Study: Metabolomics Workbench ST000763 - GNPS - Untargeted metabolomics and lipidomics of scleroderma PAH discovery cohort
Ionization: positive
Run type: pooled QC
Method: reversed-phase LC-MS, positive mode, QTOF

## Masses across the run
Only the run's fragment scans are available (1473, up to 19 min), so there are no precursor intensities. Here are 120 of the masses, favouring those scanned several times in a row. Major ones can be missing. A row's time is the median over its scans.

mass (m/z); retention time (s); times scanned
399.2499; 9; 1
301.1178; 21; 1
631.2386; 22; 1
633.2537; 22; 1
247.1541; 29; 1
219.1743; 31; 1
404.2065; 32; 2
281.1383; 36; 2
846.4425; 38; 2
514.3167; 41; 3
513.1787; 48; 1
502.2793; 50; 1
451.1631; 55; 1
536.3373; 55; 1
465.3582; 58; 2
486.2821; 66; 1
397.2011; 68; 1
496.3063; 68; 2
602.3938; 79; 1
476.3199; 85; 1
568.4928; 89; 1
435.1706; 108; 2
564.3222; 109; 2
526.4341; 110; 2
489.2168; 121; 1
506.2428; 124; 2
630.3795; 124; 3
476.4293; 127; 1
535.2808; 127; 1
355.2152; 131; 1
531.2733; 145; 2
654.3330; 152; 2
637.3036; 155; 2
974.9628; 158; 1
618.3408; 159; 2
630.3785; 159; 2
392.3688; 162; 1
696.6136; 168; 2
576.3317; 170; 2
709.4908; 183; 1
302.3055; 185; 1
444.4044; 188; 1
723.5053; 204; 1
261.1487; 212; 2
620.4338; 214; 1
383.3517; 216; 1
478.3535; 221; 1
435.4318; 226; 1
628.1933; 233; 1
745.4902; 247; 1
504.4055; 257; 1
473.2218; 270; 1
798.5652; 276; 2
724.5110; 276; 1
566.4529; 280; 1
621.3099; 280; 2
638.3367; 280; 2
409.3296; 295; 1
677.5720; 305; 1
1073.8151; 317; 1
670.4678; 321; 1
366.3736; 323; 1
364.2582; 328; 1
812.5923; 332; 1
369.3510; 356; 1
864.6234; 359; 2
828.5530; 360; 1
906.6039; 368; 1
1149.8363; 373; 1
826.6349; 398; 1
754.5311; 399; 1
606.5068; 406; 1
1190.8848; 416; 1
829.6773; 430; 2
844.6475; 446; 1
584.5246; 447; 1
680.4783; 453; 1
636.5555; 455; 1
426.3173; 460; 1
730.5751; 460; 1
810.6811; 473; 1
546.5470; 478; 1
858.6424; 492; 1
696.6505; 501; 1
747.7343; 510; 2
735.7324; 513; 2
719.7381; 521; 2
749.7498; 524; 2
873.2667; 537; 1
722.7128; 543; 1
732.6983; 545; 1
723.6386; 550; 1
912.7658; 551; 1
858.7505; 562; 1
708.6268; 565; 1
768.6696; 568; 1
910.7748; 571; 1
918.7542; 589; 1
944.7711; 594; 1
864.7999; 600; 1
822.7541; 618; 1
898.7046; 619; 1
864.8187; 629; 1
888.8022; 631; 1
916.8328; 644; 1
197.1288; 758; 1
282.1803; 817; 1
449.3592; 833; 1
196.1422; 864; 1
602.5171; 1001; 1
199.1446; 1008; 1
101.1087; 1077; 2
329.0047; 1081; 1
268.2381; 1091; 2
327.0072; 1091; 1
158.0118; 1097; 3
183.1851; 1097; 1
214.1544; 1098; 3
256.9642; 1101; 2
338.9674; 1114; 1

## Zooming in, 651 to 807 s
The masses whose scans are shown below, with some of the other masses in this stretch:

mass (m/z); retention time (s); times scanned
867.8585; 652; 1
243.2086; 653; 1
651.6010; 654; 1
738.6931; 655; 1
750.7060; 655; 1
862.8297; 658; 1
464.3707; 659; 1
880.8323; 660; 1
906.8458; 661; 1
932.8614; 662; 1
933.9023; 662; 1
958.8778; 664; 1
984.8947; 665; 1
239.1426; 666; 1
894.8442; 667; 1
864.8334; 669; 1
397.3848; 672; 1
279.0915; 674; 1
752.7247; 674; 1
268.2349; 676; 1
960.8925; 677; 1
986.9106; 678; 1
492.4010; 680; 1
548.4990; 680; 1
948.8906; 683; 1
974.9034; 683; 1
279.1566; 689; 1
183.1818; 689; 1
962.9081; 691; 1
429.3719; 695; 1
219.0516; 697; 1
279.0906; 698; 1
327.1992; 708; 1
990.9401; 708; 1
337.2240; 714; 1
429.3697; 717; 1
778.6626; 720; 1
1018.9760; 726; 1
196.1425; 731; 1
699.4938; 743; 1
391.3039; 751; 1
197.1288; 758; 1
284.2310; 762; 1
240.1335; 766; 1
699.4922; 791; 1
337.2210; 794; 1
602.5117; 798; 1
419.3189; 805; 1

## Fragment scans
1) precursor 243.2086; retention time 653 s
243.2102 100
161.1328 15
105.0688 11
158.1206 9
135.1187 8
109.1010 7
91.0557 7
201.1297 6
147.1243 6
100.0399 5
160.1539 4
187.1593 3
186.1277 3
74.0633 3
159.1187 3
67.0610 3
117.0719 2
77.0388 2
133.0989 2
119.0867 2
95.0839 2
Fragments with one fitting formula: 109.1010 C8H13+, 100.0399 C4H6NO2+. No formula scored well. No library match.

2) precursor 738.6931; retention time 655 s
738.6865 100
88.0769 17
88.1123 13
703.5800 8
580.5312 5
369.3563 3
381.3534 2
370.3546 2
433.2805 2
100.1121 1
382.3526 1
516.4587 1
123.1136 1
Fragments with one fitting formula: 100.1121 C6H14N+, 88.1123 C5H14N+. No formula scored well. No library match.

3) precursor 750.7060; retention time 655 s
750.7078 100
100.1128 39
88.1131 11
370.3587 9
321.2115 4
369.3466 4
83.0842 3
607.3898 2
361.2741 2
Fragments with one fitting formula: 100.1128 C6H14N+, 88.1131 C5H14N+. No formula scored well. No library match.

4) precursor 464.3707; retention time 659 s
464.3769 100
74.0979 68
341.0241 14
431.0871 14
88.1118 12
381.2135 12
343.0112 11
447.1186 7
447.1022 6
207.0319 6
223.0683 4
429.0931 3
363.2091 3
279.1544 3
Tentative composition C28H50NO4+. This scan alone may not settle the call.

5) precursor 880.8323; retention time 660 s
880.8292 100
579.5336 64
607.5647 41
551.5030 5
Lipid: TG 52:0 (C55H106O6, [M+NH4]+).
Peak formulas, by exact mass:
  551.5030 C35H67O4+
  579.5336 C37H71O4+
  607.5647 C39H75O4+
  880.8292 C55H110NO6+ (precursor)

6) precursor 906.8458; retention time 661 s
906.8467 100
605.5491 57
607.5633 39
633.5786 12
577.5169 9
[M+NH4]+ of TG 54:1, C57H108O6 (rule-based lipid annotation).
Peak formulas, by exact mass:
  577.5169 C37H69O4+
  605.5491 C39H73O4+
  607.5633 C39H75O4+
  633.5786 C41H77O4+
  906.8467 C57H112NO6+ (precursor)

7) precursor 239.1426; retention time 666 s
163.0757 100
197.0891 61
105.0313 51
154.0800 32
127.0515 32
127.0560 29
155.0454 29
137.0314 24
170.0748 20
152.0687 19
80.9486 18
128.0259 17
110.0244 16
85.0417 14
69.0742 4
No formula scored well. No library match.

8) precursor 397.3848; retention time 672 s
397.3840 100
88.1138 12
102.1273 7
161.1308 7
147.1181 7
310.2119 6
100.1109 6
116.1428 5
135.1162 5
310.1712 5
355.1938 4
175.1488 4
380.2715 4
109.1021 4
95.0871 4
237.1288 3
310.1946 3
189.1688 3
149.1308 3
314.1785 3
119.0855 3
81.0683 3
Tentative composition C29H49+. This scan alone may not settle the call.

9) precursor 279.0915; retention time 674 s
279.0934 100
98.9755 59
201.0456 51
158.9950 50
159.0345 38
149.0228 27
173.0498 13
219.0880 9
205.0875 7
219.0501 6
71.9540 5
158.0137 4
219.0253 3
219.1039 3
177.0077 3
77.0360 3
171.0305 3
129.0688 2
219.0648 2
Likely metal adduct ion. Estimated probability 0.56.

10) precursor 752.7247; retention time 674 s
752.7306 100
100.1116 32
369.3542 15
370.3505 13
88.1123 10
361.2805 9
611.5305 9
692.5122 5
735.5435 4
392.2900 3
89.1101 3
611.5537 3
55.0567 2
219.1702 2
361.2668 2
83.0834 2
Tentative composition C51H94NO2+. Estimated probability 0.57.
Peak formulas, by exact mass:
  369.3542 C27H45+
  752.7306 C51H94NO2+ (precursor)

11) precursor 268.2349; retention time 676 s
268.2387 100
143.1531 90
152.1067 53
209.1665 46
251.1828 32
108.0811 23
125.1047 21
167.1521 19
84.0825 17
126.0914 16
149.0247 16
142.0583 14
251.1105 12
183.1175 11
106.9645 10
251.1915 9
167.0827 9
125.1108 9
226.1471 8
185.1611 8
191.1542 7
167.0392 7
No formula scored well. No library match.

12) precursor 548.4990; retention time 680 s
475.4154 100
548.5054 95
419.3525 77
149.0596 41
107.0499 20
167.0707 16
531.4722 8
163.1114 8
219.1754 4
[M+NH4]+ of C35H62O3; probably Irganox 1076, CCCCCCCCCCCCCCCCCCOC(=O)CCc1cc(C(C)(C)C)c(O)c(C(C)(C)C)c1 or a near isomer. Estimated probability 0.87.
Candidates for C35H62O3 [M+NH4]+, with the chance of each:
  Irganox 1076, CCCCCCCCCCCCCCCCCCOC(=O)CCc1cc(C(C)(C)C)c(O)c(C(C)(C)C)c1, p=45%
  octadecyl 3-(2,3-ditert-butyl-4-hydroxyphenyl)propanoate, CCCCCCCCCCCCCCCCCCOC(=O)CCc1ccc(O)c(C(C)(C)C)c1C(C)(C)C, p=3%
  not listed, p=52%
Peak formulas, by exact mass:
  107.0499 C7H7O+
  149.0596 C9H9O2+
  163.1114 C11H15O+
  167.0707 C9H11O3+
  219.1754 C15H23O+
  419.3525 C27H47O3+
  475.4154 C31H55O3+ (C4H11N lost)
  548.5054 C35H66NO3+ (precursor)

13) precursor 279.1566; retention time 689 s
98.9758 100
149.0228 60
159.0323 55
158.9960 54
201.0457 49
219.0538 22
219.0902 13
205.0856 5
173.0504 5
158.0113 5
Reads as calcium adduct ion (CaC10H27N2O4+). Estimated probability 0.73.

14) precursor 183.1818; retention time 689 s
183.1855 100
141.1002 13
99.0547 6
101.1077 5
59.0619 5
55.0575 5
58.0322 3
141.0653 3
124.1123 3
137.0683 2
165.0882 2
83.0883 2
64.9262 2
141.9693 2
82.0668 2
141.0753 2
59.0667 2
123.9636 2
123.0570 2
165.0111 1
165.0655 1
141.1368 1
No formula scored well. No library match.

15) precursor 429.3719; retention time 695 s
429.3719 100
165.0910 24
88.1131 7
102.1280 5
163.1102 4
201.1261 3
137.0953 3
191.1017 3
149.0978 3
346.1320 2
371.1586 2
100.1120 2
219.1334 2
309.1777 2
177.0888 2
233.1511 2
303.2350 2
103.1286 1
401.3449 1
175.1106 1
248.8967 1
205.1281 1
The ion is C29H49O2+. This scan alone may not settle the call. Estimated probability 0.90.
Candidates for C29H48O2 [M+H]+, with the chance of each:
  CC(=CCCC(C)CCCC1(C)CCc2c(C)c(O)c(C)c(C)c2O1)CCCC(C)C, p=26%
  C=C(C)C(CCC(C)CCCC(C)C)CCC1(C)CCc2c(C)c(O)c(C)c(C)c2O1, p=7%
  not listed, p=67%
Peak formulas, by exact mass:
  137.0953 C9H13O+
  165.0910 C10H13O2+
  429.3719 C29H49O2+ (precursor)

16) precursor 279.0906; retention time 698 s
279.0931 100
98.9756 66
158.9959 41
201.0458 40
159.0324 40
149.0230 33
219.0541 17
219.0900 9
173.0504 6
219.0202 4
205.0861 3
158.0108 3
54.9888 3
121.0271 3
Likely metal adduct ion. Estimated probability 0.56.

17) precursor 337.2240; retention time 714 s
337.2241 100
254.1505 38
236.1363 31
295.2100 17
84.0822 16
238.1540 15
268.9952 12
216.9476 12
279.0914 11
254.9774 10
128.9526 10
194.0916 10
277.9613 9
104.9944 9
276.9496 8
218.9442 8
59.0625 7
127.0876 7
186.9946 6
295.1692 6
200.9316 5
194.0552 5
Fragments with one fitting formula: 127.0876 C6H11N2O+. No formula scored well. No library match.

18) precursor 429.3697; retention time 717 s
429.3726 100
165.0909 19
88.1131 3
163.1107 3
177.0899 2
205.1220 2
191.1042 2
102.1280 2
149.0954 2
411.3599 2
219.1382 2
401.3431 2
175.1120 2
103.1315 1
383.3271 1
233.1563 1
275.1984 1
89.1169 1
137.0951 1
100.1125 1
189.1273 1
The ion is C29H49O2+. This scan alone may not settle the call. Estimated probability 0.95.
Peak formulas, by exact mass:
  149.0954 C10H13O+
  165.0909 C10H13O2+
  175.1120 C12H15O+
  189.1273 C13H17O+
  205.1220 C13H17O2+
  219.1382 C14H19O2+
  401.3431 C27H45O2+ (C2H4 lost)
  429.3726 C29H49O2+ (precursor)

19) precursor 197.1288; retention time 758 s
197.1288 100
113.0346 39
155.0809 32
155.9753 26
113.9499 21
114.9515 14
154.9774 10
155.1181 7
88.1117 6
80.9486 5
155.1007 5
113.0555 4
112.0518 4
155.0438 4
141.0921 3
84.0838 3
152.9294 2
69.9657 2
Tentative composition C10H17N2O2+. This ion alone may not settle the call. Estimated probability 0.76.
Peak formulas, by exact mass:
  88.1117 C5H14N+
  113.0346 C4H5N2O2+ (C6H12 lost)
  141.0921 C8H13O2+ (C2H4N2 lost)
  155.0809 C7H11N2O2+ (C3H6 lost)
  155.1181 C8H15N2O+ (C2H2O lost)
  197.1288 C10H17N2O2+ (precursor)

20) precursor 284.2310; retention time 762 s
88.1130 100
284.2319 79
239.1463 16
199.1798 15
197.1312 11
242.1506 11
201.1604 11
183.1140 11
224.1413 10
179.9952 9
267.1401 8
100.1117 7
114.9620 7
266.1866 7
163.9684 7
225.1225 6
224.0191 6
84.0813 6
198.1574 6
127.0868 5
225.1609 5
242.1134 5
Fragments with one fitting formula: 100.1117 C6H14N+, 88.1130 C5H14N+, 84.0813 C5H10N+. No formula scored well. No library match.

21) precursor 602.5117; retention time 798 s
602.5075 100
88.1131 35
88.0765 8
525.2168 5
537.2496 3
Fragments with one fitting formula: 88.1131 C5H14N+, 88.0765 C4H10NO+. Formula candidates: C38H68NO4+ 0.23. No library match.

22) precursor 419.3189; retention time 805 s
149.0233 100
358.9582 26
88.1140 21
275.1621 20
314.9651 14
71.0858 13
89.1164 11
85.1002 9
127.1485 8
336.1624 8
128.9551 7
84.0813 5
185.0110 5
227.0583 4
Fragments with one fitting formula: 127.1485 C9H19+, 84.0813 C5H10N+, 71.0858 C5H11+. No formula scored well. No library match.

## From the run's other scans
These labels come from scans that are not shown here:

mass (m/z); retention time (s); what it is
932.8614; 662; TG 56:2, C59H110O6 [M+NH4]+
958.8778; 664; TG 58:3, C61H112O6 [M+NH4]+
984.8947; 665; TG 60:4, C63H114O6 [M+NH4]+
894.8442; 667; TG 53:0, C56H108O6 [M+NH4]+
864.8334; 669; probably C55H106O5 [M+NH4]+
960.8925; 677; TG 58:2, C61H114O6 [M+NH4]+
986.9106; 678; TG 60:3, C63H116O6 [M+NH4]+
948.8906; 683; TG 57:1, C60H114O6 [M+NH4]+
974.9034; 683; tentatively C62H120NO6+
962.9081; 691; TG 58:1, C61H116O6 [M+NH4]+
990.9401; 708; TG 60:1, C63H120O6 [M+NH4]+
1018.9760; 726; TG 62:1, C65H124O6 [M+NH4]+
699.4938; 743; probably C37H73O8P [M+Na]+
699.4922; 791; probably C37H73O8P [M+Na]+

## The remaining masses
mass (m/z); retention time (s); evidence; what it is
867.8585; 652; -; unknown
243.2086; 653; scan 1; unknown
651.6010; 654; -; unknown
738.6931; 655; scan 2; unknown
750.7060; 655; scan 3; unknown
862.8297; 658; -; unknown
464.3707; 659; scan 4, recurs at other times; tentatively C28H50NO4+ (perhaps background, or a peak's tail)
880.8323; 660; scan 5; TG 52:0, C55H106O6 [M+NH4]+
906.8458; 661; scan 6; TG 54:1, C57H108O6 [M+NH4]+
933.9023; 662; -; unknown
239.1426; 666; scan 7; unknown
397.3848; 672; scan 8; tentatively C29H49+
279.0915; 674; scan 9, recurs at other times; probably a metal adduct ion (perhaps background, or a peak's tail)
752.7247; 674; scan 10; tentatively C51H94NO2+
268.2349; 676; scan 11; unknown
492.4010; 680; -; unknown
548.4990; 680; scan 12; likely Irganox 1076 or an isomer, C35H62O3 [M+NH4]+, usually a lab contaminant
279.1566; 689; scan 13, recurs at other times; probably a calcium adduct ion (perhaps background, or a peak's tail)
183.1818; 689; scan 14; unknown
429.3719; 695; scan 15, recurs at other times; probably C29H49O2+ (perhaps background, or a peak's tail)
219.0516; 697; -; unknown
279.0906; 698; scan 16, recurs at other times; probably a metal adduct ion (perhaps background, or a peak's tail)
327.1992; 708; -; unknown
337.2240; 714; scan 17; unknown
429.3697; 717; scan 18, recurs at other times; probably C29H49O2+ (perhaps background, or a peak's tail)
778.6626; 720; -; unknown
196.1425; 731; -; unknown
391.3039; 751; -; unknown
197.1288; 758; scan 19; tentatively C10H17N2O2+
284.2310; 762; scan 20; unknown
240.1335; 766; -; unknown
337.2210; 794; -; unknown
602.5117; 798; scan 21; unknown
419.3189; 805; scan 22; unknown